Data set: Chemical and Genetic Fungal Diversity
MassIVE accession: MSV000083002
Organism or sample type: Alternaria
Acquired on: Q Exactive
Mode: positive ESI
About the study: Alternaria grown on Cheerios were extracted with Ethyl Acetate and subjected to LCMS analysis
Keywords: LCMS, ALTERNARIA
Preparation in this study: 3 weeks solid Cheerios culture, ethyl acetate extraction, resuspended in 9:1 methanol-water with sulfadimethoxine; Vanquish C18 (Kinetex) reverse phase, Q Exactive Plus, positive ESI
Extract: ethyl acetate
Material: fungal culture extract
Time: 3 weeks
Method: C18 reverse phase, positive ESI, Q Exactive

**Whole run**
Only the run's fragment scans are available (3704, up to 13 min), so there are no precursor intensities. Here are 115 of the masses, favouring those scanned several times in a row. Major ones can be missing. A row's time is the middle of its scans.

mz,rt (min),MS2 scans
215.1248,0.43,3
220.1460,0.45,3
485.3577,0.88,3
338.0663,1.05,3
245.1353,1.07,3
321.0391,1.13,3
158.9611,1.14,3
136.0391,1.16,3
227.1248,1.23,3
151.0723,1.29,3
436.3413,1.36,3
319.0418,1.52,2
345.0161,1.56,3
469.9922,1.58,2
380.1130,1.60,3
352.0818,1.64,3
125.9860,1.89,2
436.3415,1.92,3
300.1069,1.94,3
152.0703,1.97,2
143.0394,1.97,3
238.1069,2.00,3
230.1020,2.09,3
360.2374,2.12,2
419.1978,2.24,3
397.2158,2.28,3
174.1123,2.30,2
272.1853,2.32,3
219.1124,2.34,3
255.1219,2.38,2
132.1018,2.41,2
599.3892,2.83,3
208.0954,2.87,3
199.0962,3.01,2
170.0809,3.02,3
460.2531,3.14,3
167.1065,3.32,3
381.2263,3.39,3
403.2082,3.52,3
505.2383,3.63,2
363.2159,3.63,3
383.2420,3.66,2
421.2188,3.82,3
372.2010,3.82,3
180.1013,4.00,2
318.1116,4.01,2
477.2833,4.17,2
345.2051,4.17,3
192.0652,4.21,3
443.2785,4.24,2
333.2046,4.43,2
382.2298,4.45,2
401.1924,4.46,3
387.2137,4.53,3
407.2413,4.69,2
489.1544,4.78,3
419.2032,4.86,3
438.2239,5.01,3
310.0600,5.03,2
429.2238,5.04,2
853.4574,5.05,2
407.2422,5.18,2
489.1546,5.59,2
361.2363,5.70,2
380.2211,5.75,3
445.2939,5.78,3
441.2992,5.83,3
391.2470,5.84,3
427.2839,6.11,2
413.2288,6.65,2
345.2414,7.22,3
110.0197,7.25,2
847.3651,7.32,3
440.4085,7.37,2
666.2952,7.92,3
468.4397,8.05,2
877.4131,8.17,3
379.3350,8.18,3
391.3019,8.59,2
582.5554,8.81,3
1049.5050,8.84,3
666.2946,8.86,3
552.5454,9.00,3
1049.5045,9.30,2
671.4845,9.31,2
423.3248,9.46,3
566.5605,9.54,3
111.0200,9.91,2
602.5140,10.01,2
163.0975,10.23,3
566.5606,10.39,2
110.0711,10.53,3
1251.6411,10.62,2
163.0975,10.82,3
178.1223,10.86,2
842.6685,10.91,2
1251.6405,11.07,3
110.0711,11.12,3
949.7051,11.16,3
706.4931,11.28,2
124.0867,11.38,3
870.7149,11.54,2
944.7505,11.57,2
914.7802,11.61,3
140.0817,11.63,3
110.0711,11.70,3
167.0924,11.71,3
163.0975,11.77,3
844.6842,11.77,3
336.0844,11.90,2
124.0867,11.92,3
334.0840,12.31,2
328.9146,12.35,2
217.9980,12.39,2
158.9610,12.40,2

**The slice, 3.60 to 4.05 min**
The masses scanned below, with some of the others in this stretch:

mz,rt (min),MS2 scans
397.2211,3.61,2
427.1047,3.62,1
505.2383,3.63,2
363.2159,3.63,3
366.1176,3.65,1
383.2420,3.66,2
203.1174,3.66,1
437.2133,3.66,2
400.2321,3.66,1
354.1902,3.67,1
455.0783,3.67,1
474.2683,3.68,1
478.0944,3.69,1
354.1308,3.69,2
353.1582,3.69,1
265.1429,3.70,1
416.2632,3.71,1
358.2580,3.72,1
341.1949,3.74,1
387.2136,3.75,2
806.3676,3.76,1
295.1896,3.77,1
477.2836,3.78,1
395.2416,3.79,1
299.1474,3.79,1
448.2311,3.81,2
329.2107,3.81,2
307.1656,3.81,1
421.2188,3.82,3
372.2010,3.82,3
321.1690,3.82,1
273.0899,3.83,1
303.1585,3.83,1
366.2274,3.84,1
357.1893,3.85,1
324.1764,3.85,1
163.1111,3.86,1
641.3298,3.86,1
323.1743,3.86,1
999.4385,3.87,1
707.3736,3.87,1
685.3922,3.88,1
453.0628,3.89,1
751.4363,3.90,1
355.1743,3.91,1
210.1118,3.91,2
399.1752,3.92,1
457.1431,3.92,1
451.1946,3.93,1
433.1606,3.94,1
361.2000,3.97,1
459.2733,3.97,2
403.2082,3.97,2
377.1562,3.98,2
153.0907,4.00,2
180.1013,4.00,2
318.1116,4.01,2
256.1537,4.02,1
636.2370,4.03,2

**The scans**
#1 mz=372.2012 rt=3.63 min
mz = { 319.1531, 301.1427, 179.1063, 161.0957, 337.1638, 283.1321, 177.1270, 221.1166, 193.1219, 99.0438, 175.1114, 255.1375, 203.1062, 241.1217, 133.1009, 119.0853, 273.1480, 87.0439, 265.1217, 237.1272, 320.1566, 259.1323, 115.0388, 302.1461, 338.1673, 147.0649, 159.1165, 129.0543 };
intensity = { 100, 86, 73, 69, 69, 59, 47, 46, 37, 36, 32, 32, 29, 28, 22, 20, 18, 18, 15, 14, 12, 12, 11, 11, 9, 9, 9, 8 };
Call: Likely formula C18H26O7 ([M+NH4]+, ion C18H30NO7+).
Annotated peaks:
  87.0439 C4H7O2+
  99.0438 C5H7O2+
  115.0388 C5H7O3+
  119.0853 C9H11+
  129.0543 C6H9O3+
  133.1009 C10H13+
  147.0649 C6H11O4+
  159.1165 C12H15+
  161.0957 C11H13O+
  175.1114 C12H15O+
  177.1270 C12H17O+
  179.1063 C11H15O2+
  193.1219 C12H17O2+
  203.1062 C13H15O2+
  221.1166 C13H17O3+
  237.1272 C17H17O+
  241.1217 C16H17O2+
  255.1375 C17H19O2+
  259.1323 C16H19O3+
  273.1480 C17H21O3+
  283.1321 C18H19O3+
  301.1427 C18H21O4+
  319.1531 C18H23O5+ (loss of 2 H2O + NH3)
  337.1638 C18H25O6+ (loss of H2O + NH3)

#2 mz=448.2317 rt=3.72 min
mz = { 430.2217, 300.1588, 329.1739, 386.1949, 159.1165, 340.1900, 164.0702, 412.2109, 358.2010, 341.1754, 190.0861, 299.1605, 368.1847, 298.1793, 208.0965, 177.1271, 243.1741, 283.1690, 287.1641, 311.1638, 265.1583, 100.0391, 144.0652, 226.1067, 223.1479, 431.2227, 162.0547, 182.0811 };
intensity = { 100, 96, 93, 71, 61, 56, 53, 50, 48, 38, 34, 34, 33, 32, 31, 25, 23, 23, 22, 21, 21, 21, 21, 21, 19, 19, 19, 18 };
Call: Composition C24H34NO7+; not identified further.
Annotated peaks:
  100.0391 C4H6NO2+
  144.0652 C6H10NO3+
  159.1165 C12H15+
  162.0547 C9H8NO2+
  164.0702 C9H10NO2+
  177.1271 C12H17O+
  182.0811 C9H12NO3+
  190.0861 C11H12NO2+
  208.0965 C11H14NO3+
  223.1479 C17H19+
  226.1067 C11H16NO4+
  243.1741 C17H23O+
  265.1583 C19H21O+
  283.1690 C19H23O2+
  287.1641 C18H23O3+
  298.1793 C19H24NO2+
  300.1588 C18H22NO3+
  311.1638 C20H23O3+
  329.1739 C20H25O4+
  340.1900 C21H26NO3+
  358.2010 C21H28NO4+ (loss of C3H6O3)
  368.1847 C22H26NO4+
  386.1949 C22H28NO5+ (loss of C2H6O2)
  412.2109 C24H30NO5+ (loss of 2 H2O)
  430.2217 C24H32NO6+ (loss of H2O)

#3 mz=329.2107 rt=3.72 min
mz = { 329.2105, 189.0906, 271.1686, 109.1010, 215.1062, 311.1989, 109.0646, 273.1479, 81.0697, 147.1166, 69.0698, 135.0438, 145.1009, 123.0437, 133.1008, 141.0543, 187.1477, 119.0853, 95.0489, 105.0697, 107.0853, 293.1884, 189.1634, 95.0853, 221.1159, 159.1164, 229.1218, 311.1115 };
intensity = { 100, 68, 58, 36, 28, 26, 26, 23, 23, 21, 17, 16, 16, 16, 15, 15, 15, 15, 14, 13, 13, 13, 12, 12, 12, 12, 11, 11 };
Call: Composition C21H29O3+; not identified further.
Annotated peaks:
  69.0698 C5H9+
  81.0697 C6H9+
  95.0489 C6H7O+
  95.0853 C7H11+
  105.0697 C8H9+
  107.0853 C8H11+
  109.0646 C7H9O+
  109.1010 C8H13+
  119.0853 C9H11+
  123.0437 C7H7O2+
  133.1008 C10H13+
  135.0438 C8H7O2+
  141.0543 C7H9O3+
  145.1009 C11H13+
  147.1166 C11H15+
  159.1164 C12H15+
  187.1477 C14H19+
  189.0906 C12H13O2+
  189.1634 C14H21+
  215.1062 C14H15O2+
  221.1159 C13H17O3+
  229.1218 C15H17O2+
  271.1686 C18H23O2+ (loss of C3H6O)
  273.1479 C17H21O3+ (loss of C4H8)
  311.1989 C21H27O2+ (loss of H2O)
  329.2105 C21H29O3+ (precursor)

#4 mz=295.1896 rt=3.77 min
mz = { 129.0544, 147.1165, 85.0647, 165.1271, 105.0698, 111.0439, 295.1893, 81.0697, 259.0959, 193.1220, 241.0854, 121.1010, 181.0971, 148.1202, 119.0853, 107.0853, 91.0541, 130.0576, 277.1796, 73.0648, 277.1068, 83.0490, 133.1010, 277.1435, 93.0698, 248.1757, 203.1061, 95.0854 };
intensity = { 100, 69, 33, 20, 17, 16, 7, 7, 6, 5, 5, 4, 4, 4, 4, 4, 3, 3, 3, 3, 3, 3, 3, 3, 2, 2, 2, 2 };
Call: Likely formula C17H26O4 ([M+H]+, ion C17H27O4+).
Annotated peaks:
  81.0697 C6H9+
  85.0647 C5H9O+
  105.0698 C8H9+
  111.0439 C6H7O2+
  129.0544 C6H9O3+
  147.1165 C11H15+
  165.1271 C11H17O+
  193.1220 C12H17O2+
  295.1893 C17H27O4+ (precursor)

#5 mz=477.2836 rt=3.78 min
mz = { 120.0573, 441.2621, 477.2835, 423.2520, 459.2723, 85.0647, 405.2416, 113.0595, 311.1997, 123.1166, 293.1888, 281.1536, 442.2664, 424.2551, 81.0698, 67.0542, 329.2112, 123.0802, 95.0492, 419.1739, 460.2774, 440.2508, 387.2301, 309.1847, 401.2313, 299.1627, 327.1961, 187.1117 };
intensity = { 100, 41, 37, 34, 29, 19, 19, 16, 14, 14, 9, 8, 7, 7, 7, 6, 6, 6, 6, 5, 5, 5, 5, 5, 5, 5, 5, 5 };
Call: Composition C27H41O7+; not identified further.
Annotated peaks:
  67.0542 C5H7+
  81.0698 C6H9+
  85.0647 C5H9O+
  95.0492 C6H7O+
  113.0595 C6H9O2+
  120.0573 C8H8O+•
  123.0802 C8H11O+
  123.1166 C9H15+
  187.1117 C13H15O+
  299.1627 C19H23O3+
  311.1997 C21H27O2+
  329.2112 C21H29O3+
  387.2301 C27H31O2+
  401.2313 C24H33O5+ (loss of C3H8O2)
  405.2416 C27H33O3+
  423.2520 C27H35O4+ (loss of 3 H2O)
  441.2621 C27H37O5+ (loss of 2 H2O)
  459.2723 C27H39O6+ (loss of H2O)
  477.2835 C27H41O7+ (precursor)

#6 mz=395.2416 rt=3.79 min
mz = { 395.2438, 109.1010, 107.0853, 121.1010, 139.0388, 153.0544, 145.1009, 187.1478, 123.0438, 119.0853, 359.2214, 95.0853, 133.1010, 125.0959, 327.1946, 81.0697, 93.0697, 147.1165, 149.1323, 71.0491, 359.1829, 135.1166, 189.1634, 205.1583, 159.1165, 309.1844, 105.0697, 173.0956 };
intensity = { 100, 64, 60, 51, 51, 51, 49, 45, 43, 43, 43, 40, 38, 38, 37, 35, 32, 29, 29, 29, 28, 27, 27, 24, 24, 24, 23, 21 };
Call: Composition C22H35O6+; not identified further.
Annotated peaks:
  71.0491 C4H7O+
  81.0697 C6H9+
  93.0697 C7H9+
  95.0853 C7H11+
  105.0697 C8H9+
  107.0853 C8H11+
  109.1010 C8H13+
  119.0853 C9H11+
  123.0438 C7H7O2+
  125.0959 C8H13O+
  133.1010 C10H13+
  135.1166 C10H15+
  139.0388 C7H7O3+
  145.1009 C11H13+
  147.1165 C11H15+
  149.1323 C11H17+
  153.0544 C8H9O3+
  159.1165 C12H15+
  173.0956 C12H13O+
  187.1478 C14H19+
  189.1634 C14H21+
  205.1583 C14H21O+
  309.1844 C21H25O2+
  327.1946 C21H27O3+
  359.2214 C22H31O4+ (loss of 2 H2O)
  395.2438 C22H35O6+ (precursor)

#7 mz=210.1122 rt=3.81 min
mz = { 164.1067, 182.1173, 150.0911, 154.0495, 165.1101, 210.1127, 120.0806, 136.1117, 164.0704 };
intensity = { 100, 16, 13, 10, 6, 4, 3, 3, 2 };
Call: Composition C11H16NO3+; not identified further.
Annotated peaks:
  150.0911 C9H12NO+ (loss of C2H4O2)
  154.0495 C7H8NO3+ (loss of C4H8)
  164.1067 C10H14NO+ (loss of CH2O2)
  182.1173 C10H16NO2+ (loss of CO)
  210.1127 C11H16NO3+ (precursor)

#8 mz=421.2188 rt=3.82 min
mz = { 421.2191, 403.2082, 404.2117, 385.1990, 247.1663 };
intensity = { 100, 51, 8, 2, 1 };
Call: Likely formula C21H34O7 ([M+Na]+, ion C21H34NaO7+).
Annotated peaks:
  403.2082 C21H32NaO6+ (loss of H2O)
  421.2191 C21H34NaO7+ (precursor)

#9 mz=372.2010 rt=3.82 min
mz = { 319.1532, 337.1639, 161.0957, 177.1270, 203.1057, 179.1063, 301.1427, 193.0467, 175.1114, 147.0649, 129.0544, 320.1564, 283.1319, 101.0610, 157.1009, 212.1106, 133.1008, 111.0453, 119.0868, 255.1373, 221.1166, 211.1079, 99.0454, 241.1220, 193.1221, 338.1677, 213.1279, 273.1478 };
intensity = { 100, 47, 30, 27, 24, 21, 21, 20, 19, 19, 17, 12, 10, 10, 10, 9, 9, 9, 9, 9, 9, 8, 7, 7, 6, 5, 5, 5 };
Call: Likely formula C18H26O7 ([M+NH4]+, ion C18H30NO7+).
Annotated peaks:
  129.0544 C6H9O3+
  133.1008 C10H13+
  147.0649 C6H11O4+
  157.1009 C12H13+
  161.0957 C11H13O+
  175.1114 C12H15O+
  177.1270 C12H17O+
  179.1063 C11H15O2+
  193.1221 C12H17O2+
  203.1057 C13H15O2+
  213.1279 C15H17O+
  221.1166 C13H17O3+
  241.1220 C16H17O2+
  255.1373 C17H19O2+
  273.1478 C17H21O3+
  283.1319 C18H19O3+
  301.1427 C18H21O4+
  319.1532 C18H23O5+ (loss of 2 H2O + NH3)
  337.1639 C18H25O6+ (loss of H2O + NH3)

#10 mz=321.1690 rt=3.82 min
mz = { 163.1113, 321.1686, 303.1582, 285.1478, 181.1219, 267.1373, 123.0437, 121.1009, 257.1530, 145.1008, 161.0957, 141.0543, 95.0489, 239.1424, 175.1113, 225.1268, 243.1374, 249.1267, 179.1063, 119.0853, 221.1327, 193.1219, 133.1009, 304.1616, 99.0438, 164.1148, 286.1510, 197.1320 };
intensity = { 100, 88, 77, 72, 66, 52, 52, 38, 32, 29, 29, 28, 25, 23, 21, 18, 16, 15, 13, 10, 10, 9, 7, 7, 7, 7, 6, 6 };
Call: Composition C18H25O5+; not identified further.
Annotated peaks:
  95.0489 C6H7O+
  99.0438 C5H7O2+
  119.0853 C9H11+
  123.0437 C7H7O2+
  133.1009 C10H13+
  141.0543 C7H9O3+
  145.1008 C11H13+
  161.0957 C11H13O+
  163.1113 C11H15O+
  175.1113 C12H15O+
  179.1063 C11H15O2+
  181.1219 C11H17O2+
  193.1219 C12H17O2+
  197.1320 C15H17+
  221.1327 C17H17+
  225.1268 C16H17O+
  239.1424 C17H19O+
  243.1374 C16H19O2+ (loss of C2H6O3)
  249.1267 C18H17O+
  257.1530 C17H21O2+ (loss of CH2O2 + H2O)
  267.1373 C18H19O2+ (loss of 3 H2O)
  285.1478 C18H21O3+ (loss of 2 H2O)
  303.1582 C18H23O4+ (loss of H2O)
  321.1686 C18H25O5+ (precursor)

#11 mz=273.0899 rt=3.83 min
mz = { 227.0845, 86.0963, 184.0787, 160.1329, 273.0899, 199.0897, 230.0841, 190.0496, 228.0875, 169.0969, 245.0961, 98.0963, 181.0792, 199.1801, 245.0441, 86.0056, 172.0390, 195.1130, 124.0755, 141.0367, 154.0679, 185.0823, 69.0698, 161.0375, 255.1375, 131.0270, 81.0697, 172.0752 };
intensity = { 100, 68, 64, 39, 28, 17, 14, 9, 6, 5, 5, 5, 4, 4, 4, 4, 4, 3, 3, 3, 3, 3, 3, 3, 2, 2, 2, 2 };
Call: Likely formula C11H16N2O4S ([M+H]+, ion C11H17N2O4S+).
Annotated peaks:
  86.0963 C5H12N+
  98.0963 C6H12N+
  169.0969 C8H13N2O2+
  181.0792 C9H13N2S+ (loss of C2H4O4)
  184.0787 C9H14NOS+ (loss of C2H3NO3)
  190.0496 C10H8NO3+
  199.0897 C9H15N2OS+ (loss of C2H2O3)
  227.0845 C10H15N2O2S+ (loss of CH2O2)
  230.0841 C10H16NO3S+ (loss of HNCO)
  273.0899 C11H17N2O4S+ (precursor)

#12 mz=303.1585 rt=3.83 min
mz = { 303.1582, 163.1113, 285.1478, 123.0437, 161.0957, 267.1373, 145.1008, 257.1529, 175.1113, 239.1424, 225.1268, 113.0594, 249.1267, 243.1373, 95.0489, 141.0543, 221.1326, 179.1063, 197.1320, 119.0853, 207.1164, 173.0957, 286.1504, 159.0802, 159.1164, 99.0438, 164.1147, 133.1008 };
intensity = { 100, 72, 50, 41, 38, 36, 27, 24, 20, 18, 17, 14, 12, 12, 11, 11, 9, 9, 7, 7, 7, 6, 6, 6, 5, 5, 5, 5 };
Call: Composition C18H23O4+; not identified further.
Annotated peaks:
  95.0489 C6H7O+
  99.0438 C5H7O2+
  113.0594 C6H9O2+
  119.0853 C9H11+
  123.0437 C7H7O2+
  133.1008 C10H13+
  141.0543 C7H9O3+
  145.1008 C11H13+
  159.0802 C11H11O+
  159.1164 C12H15+
  161.0957 C11H13O+
  163.1113 C11H15O+
  173.0957 C12H13O+
  175.1113 C12H15O+
  179.1063 C11H15O2+
  197.1320 C15H17+
  207.1164 C16H15+
  221.1326 C17H17+
  225.1268 C16H17O+ (loss of C2H6O3)
  239.1424 C17H19O+ (loss of CH2O2 + H2O)
  243.1373 C16H19O2+ (loss of C2H4O2)
  249.1267 C18H17O+ (loss of 3 H2O)
  257.1529 C17H21O2+ (loss of CH2O2)
  267.1373 C18H19O2+ (loss of 2 H2O)
  285.1478 C18H21O3+ (loss of H2O)
  303.1582 C18H23O4+ (precursor)

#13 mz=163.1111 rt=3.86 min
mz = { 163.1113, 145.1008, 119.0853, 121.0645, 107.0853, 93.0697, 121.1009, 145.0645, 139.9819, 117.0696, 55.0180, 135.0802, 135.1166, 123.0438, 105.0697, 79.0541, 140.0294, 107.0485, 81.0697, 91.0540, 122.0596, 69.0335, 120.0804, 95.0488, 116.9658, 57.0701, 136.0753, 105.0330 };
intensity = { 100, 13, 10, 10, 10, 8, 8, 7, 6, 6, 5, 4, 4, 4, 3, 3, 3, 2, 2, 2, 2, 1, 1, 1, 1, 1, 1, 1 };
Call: Precursor loses H2O to 145.1008, C2H4 to 135.0802, C3H6 to 121.0645, C2H6O to 117.0696. Formula candidates: C11H15O+, score 0.95. If C11H15O+: fragments: 145.1008 C11H13+, 135.1166 C10H15+, 135.0802 C9H11O+, 121.0645 C8H9O+, 119.0853 C9H11+, 117.0696 C9H9+, 107.0853 C8H11+, 107.0485 C7H7O+, 105.0697 C8H9+, 105.0330 C7H5O+, 95.0488 C6H7O+, 93.0697 C7H9+, 91.0540 C7H7+, 81.0697 C6H9+, 79.0541 C6H7+, 69.0335 C4H5O+, 57.0701 C4H9+, 55.0180 C3H3O+.

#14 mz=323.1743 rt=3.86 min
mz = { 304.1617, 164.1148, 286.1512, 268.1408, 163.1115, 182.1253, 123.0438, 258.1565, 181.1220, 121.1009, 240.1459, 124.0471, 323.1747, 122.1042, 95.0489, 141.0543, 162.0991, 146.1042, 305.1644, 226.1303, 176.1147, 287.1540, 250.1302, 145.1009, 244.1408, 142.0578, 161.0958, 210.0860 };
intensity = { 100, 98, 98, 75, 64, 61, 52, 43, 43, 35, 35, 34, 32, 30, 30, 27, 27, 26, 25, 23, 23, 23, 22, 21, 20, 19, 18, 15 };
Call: By mass alone: 163.1115 C11H15O+, 145.1009 C11H13+, 123.0438 C7H7O2+, 95.0489 C6H7O+.

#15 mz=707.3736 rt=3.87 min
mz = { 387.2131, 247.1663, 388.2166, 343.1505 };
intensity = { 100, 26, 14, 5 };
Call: Formula candidates: C39H56NaO10+, score 0.12.

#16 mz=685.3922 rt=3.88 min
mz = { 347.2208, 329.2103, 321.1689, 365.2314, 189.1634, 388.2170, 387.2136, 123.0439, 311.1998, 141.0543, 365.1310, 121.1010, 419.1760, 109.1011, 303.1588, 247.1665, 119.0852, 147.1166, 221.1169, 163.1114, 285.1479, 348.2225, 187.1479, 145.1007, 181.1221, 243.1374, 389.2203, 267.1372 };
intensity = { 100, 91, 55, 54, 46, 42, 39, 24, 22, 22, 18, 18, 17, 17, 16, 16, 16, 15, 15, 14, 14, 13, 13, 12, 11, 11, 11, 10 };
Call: By mass alone: 163.1114 C11H15O+, 147.1166 C11H15+, 145.1007 C11H13+, 141.0543 C7H9O3+, 123.0439 C7H7O2+, 119.0852 C9H11+, 109.1011 C8H13+.

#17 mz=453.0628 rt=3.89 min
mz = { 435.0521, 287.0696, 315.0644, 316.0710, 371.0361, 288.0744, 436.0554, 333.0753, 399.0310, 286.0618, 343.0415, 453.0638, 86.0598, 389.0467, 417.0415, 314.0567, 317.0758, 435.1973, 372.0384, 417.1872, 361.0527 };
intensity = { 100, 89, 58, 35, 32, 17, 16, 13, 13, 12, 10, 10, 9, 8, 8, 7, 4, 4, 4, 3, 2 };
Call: Likely formula C23H16O8S ([M+H]+, ion C23H17O8S+).
Annotated peaks:
  286.0618 C19H10O3+•
  287.0696 C19H11O3+
  315.0644 C20H11O4+
  333.0753 C20H13O5+
  343.0415 C21H11O3S+
  389.0467 C22H13O5S+ (loss of CH2O2 + H2O)
  417.0415 C23H13O6S+ (loss of 2 H2O)
  435.0521 C23H15O7S+ (loss of H2O)
  453.0638 C23H17O8S+ (precursor)

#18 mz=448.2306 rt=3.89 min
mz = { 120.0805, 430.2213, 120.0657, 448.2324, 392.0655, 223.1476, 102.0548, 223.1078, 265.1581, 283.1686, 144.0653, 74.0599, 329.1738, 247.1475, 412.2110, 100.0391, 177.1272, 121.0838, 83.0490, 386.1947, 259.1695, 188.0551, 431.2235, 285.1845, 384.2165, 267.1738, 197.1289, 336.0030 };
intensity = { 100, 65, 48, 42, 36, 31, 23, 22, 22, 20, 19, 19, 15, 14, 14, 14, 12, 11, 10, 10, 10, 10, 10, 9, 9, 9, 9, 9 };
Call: Composition C24H34NO7+; not identified further. This scan alone may not settle the call.
Annotated peaks:
  74.0599 C3H8NO+
  83.0490 C5H7O+
  100.0391 C4H6NO2+
  102.0548 C4H8NO2+
  120.0657 C4H10NO3+
  120.0805 C8H10N+
  144.0653 C6H10NO3+
  177.1272 C12H17O+
  188.0551 C7H10NO5+
  223.1476 C17H19+
  259.1695 C17H23O2+
  265.1581 C19H21O+
  267.1738 C19H23O+
  283.1686 C19H23O2+
  285.1845 C19H25O2+
  329.1738 C20H25O4+
  384.2165 C23H30NO4+ (loss of CH2O2 + H2O)
  386.1947 C22H28NO5+ (loss of C2H6O2)
  412.2110 C24H30NO5+ (loss of 2 H2O)
  430.2213 C24H32NO6+ (loss of H2O)
  448.2324 C24H34NO7+ (precursor)

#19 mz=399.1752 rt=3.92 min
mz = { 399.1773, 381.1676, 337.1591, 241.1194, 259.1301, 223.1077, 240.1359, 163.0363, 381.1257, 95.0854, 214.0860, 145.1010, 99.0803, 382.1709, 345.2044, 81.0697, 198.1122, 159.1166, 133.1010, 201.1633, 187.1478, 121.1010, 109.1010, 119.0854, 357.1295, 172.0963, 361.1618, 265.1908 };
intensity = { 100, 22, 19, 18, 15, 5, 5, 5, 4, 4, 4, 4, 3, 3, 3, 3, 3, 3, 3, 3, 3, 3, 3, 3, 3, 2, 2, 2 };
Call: Ion formula probably C21H28NaO6+.
Annotated peaks:
  81.0697 C6H9+
  95.0854 C7H11+
  99.0803 C6H11O+
  109.1010 C8H13+
  119.0854 C9H11+
  133.1010 C10H13+
  145.1010 C11H13+
  159.1166 C12H15+
  163.0363 C7H8NaO3+
  187.1478 C14H19+
  201.1633 C15H21+
  240.1359 C13H20O4+•
  241.1194 C14H18NaO2+
  259.1301 C14H20NaO3+
  357.1295 C18H22NaO6+ (loss of C3H6)
  361.1618 C18H26NaO6+ (loss of C3H2)
  381.1676 C21H26NaO5+ (loss of H2O)
  399.1773 C21H28NaO6+ (precursor)

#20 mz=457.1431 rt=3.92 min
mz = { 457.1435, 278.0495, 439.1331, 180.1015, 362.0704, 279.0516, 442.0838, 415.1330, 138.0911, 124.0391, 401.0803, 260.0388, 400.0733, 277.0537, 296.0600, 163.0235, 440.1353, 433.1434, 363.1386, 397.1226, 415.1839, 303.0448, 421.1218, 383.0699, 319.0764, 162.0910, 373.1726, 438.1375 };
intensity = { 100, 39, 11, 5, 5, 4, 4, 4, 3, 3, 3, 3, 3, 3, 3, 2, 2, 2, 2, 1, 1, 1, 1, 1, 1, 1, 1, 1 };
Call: Precursor loses H2O to 439.1331. By mass alone: 138.0911 C8H12NO+, 124.0391 C6H6NO2+. Formula candidates: C19H25N2O11+, score 0.35.

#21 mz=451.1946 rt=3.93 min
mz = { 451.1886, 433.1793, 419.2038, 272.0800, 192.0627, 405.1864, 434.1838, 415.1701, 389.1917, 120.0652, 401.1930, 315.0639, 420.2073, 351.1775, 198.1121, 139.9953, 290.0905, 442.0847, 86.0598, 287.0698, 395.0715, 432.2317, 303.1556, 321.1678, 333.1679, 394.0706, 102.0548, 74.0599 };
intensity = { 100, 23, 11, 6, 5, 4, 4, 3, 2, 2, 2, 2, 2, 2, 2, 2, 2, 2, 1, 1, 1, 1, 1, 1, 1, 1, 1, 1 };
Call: By mass alone: 120.0652 C4H10NO3+, 86.0598 C4H8NO+.

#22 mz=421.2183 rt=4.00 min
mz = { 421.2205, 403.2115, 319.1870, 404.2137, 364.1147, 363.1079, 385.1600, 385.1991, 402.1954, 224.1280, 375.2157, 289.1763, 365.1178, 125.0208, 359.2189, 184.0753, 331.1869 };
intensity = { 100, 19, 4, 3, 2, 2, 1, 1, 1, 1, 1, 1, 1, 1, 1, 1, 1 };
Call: Ion formula probably C21H34NaO7+. This scan alone may not settle the call.

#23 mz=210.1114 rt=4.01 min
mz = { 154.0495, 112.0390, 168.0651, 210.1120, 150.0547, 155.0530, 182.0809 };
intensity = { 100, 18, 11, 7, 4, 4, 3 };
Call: Likely formula C11H15NO3 ([M+H]+, ion C11H16NO3+).
Annotated peaks:
  112.0390 C5H6NO2+ (loss of C6H10O)
  150.0547 C8H8NO2+ (loss of C3H8O)
  154.0495 C7H8NO3+ (loss of C4H8)
  168.0651 C8H10NO3+ (loss of C3H6)
  210.1120 C11H16NO3+ (precursor)

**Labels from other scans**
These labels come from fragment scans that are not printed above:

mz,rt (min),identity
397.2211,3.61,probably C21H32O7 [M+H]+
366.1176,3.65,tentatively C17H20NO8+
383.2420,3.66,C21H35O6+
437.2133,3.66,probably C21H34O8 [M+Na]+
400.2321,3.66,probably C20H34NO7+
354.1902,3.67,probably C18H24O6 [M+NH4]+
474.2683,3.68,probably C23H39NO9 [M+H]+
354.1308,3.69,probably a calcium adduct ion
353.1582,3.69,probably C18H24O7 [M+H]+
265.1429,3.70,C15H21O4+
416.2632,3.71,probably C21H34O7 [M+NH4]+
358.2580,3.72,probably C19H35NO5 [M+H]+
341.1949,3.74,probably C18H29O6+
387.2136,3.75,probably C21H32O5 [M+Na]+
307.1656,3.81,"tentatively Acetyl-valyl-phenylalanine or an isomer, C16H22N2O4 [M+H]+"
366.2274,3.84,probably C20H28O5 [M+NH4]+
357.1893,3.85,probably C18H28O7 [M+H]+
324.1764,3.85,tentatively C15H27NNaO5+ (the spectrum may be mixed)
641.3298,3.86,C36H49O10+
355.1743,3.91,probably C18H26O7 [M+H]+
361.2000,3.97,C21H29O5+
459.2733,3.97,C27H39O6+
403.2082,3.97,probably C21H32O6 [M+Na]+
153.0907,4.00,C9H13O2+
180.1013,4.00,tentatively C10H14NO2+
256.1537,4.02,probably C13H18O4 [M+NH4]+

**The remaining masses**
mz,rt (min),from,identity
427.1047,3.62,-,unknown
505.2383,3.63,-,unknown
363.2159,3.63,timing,probably [M+H-2H2O]+ of the molecule that gives 416.2632 (C21H34O7)
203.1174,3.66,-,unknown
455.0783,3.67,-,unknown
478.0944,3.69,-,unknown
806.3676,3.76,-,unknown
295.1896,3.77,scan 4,probably C17H26O4 [M+H]+
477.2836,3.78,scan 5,C27H41O7+
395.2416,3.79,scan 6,C22H35O6+
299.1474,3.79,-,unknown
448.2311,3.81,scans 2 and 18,C24H34NO7+
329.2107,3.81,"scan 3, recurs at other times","C21H29O3+ (perhaps background, or a peak's tail)"
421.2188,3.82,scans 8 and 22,probably C21H34O7 [M+Na]+
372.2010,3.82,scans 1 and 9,probably C18H26O7 [M+NH4]+
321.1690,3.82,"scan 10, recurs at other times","C18H25O5+ (perhaps background, or a peak's tail)"
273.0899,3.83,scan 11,probably C11H16N2O4S [M+H]+
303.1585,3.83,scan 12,C18H23O4+
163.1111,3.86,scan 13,unknown
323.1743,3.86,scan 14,unknown
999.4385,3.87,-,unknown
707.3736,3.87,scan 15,unknown
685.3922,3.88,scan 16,unknown
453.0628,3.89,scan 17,probably C23H16O8S [M+H]+
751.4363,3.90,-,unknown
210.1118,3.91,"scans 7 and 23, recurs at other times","probably C11H15NO3 [M+H]+ (perhaps background, or a peak's tail)"
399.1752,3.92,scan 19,tentatively C21H28NaO6+
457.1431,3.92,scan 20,unknown
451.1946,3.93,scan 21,unknown
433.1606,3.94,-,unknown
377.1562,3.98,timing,probably [M+Na]+ of the molecule that gives 355.1743 (C18H26O7)
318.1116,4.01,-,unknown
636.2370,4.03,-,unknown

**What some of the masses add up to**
- At 3.71 min, 2 masses probably come from one molecule, C21H34O7: 416.2632 [M+NH4]+ and 363.2159 [M+H-2H2O]+.
- At 3.91 min, 2 masses probably come from one molecule, C18H26O7: 355.1743 [M+H]+ and 377.1562 [M+Na]+.